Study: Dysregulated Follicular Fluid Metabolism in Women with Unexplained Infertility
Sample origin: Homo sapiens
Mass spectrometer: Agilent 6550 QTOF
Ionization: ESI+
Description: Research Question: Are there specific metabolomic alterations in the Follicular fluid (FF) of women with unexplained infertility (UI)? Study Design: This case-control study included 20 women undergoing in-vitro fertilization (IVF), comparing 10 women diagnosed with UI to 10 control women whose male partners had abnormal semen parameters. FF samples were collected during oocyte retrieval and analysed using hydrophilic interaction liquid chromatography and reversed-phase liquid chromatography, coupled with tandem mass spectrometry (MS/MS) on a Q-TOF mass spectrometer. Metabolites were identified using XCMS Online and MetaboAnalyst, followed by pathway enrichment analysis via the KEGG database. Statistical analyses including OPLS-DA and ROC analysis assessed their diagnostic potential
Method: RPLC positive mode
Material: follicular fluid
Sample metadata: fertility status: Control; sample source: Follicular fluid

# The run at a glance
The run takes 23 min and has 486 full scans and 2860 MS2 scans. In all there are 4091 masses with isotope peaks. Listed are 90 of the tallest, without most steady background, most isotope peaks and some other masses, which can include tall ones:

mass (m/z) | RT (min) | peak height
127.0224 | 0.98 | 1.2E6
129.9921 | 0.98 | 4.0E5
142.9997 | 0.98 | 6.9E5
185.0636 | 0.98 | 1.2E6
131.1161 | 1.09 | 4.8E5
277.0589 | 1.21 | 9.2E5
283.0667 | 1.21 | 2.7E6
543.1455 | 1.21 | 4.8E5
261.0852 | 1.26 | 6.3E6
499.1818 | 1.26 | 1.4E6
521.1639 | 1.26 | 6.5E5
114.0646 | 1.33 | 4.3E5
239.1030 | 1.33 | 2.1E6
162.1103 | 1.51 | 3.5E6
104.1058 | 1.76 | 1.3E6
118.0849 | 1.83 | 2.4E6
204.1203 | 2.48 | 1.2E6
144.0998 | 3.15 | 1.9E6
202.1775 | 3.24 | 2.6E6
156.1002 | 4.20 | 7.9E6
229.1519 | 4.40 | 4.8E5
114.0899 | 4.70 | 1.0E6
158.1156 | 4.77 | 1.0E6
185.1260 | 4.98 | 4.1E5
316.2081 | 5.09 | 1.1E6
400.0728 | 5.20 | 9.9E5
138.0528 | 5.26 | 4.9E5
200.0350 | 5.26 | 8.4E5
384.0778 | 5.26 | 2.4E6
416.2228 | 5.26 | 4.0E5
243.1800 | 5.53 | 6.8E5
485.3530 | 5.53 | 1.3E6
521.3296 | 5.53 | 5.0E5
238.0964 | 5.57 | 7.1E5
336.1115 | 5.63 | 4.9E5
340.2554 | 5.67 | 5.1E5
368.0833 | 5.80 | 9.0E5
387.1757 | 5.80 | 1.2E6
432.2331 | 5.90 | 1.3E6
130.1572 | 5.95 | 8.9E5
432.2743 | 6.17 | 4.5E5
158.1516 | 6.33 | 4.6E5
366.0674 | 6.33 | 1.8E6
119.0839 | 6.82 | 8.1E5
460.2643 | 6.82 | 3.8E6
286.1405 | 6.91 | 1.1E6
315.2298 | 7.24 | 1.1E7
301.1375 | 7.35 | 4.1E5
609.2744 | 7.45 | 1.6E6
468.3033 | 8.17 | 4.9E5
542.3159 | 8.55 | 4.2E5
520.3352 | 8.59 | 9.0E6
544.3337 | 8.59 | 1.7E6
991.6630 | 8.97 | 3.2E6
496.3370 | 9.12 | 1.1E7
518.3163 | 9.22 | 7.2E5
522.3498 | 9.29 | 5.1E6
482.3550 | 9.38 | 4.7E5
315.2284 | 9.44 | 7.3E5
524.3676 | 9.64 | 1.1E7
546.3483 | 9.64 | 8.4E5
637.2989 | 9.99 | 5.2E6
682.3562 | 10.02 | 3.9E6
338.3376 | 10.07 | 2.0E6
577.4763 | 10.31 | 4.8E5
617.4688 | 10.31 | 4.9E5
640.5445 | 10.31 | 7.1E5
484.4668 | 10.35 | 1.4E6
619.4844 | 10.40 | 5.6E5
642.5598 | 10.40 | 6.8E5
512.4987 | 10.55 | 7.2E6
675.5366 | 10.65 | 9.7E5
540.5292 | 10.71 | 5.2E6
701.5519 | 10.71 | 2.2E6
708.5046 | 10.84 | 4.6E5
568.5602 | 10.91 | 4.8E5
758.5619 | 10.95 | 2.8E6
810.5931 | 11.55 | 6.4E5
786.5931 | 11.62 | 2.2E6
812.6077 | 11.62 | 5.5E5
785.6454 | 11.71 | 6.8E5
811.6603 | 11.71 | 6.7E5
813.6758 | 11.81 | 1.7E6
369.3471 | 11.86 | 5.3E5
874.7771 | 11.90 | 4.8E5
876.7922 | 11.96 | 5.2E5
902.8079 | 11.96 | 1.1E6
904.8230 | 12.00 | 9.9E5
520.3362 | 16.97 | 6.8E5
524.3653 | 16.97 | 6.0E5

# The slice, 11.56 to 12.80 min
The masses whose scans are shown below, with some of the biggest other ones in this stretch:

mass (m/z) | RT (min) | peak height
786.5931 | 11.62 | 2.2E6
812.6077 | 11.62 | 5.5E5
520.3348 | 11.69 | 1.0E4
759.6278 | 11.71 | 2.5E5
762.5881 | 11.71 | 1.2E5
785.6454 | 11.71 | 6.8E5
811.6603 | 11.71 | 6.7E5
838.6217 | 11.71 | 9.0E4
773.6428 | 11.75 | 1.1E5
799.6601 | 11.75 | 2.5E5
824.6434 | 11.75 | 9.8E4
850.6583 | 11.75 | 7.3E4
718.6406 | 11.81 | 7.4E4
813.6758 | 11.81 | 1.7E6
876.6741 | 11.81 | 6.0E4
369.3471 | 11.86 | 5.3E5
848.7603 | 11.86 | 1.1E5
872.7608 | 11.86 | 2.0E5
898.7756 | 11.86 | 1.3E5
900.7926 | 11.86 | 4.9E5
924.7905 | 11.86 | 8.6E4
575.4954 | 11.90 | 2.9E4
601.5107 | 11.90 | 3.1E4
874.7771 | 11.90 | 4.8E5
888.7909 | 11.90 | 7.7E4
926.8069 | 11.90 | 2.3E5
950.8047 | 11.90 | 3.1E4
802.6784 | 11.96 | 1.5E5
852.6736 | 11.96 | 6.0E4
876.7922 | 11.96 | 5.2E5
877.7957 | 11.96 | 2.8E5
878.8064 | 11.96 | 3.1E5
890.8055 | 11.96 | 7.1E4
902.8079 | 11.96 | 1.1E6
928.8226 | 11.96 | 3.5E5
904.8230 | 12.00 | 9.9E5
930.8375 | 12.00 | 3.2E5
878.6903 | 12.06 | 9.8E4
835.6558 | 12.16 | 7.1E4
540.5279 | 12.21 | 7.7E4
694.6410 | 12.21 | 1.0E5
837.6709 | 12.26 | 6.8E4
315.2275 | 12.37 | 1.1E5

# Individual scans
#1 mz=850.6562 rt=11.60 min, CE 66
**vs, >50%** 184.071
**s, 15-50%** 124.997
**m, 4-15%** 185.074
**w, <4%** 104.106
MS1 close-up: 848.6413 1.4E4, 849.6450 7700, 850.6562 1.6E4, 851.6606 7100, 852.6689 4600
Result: Best ion formula, uncertain: C50H93NO7P+. (p = 0.79)

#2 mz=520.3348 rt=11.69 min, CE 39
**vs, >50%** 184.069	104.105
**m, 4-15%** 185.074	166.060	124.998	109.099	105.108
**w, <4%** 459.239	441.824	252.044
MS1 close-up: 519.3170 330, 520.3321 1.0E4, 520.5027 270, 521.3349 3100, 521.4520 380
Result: Best ion formula, uncertain: C26H51NO7P+. The call may need more than this one scan.

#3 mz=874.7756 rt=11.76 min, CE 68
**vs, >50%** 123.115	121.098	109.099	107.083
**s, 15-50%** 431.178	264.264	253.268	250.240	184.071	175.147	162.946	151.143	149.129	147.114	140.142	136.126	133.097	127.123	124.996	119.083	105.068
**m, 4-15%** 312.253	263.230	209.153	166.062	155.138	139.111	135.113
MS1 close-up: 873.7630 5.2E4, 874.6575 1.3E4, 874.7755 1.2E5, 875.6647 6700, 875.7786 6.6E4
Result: Fragments with one fitting formula: 140.142 C9H18N+, 139.111 C9H15O+, 127.123 C7H15N2+, 123.115 C9H15+, 105.068 C8H9+. No formula scored well. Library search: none.

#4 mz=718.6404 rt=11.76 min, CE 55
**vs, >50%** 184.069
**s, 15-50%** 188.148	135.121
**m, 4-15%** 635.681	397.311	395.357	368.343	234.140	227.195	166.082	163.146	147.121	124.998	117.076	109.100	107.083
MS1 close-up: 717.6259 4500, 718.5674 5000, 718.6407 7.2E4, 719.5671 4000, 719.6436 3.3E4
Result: Fragments with one fitting formula: 163.146 C12H19+, 109.100 C8H13+. No formula scored well. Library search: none.

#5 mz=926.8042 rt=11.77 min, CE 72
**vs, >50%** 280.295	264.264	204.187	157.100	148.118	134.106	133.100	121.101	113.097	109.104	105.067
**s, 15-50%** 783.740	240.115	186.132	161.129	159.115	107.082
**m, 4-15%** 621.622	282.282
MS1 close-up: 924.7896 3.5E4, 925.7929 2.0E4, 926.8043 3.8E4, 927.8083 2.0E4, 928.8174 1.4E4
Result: Best ion formula, uncertain: C59H108NO6+. A better scan would help confirm this.

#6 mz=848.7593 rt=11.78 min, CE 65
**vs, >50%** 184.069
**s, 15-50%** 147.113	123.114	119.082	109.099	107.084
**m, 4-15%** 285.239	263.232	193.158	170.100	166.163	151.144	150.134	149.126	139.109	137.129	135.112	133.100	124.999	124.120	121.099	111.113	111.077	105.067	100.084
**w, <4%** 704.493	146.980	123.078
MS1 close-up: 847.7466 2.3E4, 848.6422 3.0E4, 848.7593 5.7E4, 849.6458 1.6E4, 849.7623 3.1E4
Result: Best ion formula, uncertain: C53H102NO6+. A better scan would help confirm this. Some main peaks are unassigned, so the spectrum may be mixed.

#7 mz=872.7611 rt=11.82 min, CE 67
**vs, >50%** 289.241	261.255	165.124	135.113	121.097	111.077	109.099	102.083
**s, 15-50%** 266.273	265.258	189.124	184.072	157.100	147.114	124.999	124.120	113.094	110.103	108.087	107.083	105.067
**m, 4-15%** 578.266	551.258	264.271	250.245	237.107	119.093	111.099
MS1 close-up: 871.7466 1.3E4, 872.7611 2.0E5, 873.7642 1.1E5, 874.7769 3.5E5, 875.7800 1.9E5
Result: Fragments: 261.255 C19H33+, 157.100 C12H13+, 109.099 C8H13+. Best ion formula, uncertain: C55H102NO6+. Some main peaks are unassigned, so the spectrum may be mixed.

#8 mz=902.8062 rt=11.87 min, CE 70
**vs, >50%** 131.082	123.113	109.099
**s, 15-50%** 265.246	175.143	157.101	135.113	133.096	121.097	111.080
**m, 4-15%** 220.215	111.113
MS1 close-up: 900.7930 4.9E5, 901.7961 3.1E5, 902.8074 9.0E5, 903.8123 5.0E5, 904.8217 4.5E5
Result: Assigned product ions: 157.101 C12H13+, 111.080 C7H11O+, 109.099 C8H13+. Best ion formula, uncertain: C57H108NO6+.

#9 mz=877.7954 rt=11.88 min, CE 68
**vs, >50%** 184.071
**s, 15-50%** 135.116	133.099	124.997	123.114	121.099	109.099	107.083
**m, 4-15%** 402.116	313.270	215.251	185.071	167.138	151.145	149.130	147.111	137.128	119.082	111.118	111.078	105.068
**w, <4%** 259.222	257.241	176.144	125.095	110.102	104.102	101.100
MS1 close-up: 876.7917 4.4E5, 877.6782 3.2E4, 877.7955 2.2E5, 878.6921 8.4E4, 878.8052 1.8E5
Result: Fragments with one fitting formula: 149.130 C11H17+, 147.111 C6H15N2O2+, 135.116 C10H15+. No formula scored well. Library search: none.

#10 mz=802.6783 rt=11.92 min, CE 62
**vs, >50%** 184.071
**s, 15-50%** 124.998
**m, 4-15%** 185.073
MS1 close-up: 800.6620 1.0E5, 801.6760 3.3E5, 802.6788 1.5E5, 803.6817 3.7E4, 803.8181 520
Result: Tentatively the lipid SM 40:2;O2 (C45H89N2O6P, [M+NH4]+). This ion alone may not settle the call. (p = 0.56)

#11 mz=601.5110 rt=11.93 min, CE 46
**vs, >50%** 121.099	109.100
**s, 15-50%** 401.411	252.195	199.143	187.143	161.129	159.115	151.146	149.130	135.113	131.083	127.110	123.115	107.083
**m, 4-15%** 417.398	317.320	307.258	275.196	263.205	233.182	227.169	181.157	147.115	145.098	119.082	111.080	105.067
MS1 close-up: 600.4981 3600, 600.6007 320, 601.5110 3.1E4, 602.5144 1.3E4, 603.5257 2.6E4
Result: Best ion formula, uncertain: C39H69O4+. A better scan would help confirm this. Some main peaks are unassigned, so the spectrum may be mixed.

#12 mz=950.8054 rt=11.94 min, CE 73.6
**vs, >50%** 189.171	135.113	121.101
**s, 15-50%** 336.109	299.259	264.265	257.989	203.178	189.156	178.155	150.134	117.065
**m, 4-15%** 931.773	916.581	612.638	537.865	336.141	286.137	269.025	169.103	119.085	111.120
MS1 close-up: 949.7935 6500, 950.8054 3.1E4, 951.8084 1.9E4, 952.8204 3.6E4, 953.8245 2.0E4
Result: Composition C59H109NNaO6+; not identified further. This ion alone may not settle the call.

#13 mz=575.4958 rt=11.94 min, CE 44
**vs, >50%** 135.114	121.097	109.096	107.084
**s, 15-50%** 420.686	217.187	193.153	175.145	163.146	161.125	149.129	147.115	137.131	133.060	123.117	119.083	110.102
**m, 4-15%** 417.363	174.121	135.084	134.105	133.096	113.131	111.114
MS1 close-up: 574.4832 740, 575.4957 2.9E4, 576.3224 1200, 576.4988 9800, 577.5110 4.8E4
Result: Best ion formula, uncertain: C37H67O4+. A better scan would help confirm this. Some main peaks are unassigned, so the spectrum may be mixed.

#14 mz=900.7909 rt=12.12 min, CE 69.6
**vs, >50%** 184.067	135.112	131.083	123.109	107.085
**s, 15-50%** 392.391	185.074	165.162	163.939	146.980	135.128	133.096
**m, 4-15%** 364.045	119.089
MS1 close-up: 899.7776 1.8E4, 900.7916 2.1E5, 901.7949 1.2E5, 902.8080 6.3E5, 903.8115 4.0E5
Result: Composition C57H106NO6+; not identified further. A better scan would help confirm this. Some main peaks are unassigned, so the spectrum may be mixed.

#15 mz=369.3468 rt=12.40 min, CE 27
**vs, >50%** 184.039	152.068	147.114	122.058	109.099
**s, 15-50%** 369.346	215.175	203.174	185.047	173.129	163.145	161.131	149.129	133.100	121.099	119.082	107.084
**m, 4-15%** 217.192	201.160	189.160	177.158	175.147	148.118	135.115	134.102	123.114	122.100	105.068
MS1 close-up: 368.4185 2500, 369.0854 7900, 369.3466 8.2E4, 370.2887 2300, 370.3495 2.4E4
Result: Composition C27H45+; not identified further. A better scan would help confirm this. Some main peaks are unassigned, so the spectrum may be mixed.

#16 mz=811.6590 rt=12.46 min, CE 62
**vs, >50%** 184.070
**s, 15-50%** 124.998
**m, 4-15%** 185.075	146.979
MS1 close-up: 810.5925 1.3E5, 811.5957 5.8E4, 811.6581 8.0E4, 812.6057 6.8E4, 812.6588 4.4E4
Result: Best ion formula, uncertain: C47H92N2O6P+.

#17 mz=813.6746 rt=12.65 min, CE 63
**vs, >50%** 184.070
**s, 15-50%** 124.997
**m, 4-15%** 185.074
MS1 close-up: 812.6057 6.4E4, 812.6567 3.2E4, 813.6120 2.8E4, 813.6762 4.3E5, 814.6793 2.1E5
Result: Composition C47H94N2O6P+; not identified further. A better scan would help confirm this.

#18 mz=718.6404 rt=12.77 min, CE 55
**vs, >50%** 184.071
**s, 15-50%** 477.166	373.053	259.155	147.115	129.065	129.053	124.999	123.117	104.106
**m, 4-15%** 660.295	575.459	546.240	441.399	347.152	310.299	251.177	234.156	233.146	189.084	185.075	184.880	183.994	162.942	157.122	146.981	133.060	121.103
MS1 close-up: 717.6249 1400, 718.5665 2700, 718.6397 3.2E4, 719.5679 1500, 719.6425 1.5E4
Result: Fragments with one fitting formula: 147.115 C11H15+, 129.065 C5H9N2O2+, 104.106 C5H14NO+. No formula scored well. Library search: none.

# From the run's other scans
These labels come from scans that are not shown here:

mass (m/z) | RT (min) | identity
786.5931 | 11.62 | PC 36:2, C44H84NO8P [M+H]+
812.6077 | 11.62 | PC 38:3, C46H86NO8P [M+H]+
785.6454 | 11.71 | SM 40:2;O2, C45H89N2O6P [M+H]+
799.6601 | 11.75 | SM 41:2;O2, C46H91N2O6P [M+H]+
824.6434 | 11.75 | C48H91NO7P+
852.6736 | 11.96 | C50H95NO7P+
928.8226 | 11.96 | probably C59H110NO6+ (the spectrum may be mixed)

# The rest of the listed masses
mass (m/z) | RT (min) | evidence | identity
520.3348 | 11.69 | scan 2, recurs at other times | tentatively C26H51NO7P+ (perhaps background, or a peak's tail)
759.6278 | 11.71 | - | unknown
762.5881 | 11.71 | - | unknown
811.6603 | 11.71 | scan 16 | tentatively C47H92N2O6P+
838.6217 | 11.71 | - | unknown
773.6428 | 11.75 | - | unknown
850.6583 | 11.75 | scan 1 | tentatively C50H93NO7P+
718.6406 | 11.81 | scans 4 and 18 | unknown
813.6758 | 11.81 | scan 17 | probably C47H94N2O6P+
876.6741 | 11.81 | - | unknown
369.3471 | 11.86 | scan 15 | probably C27H45+ (the spectrum may be mixed)
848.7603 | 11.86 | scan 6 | tentatively C53H102NO6+ (the spectrum may be mixed)
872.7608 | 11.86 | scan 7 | tentatively C55H102NO6+ (the spectrum may be mixed)
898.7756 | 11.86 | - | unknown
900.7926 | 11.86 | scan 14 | probably C57H106NO6+ (the spectrum may be mixed)
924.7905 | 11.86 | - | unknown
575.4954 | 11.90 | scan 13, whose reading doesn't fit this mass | unknown
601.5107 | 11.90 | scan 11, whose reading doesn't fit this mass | unknown
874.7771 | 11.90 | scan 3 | unknown
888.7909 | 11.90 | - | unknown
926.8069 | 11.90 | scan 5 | tentatively C59H108NO6+
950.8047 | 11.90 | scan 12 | probably C59H109NNaO6+
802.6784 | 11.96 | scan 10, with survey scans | probably an isotope peak of 801.6757, and not the ion that its scan alone suggests
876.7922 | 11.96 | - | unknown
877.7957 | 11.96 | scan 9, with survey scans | probably an isotope peak of 876.7922
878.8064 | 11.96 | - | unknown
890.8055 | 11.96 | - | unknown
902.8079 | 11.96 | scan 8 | tentatively C57H108NO6+
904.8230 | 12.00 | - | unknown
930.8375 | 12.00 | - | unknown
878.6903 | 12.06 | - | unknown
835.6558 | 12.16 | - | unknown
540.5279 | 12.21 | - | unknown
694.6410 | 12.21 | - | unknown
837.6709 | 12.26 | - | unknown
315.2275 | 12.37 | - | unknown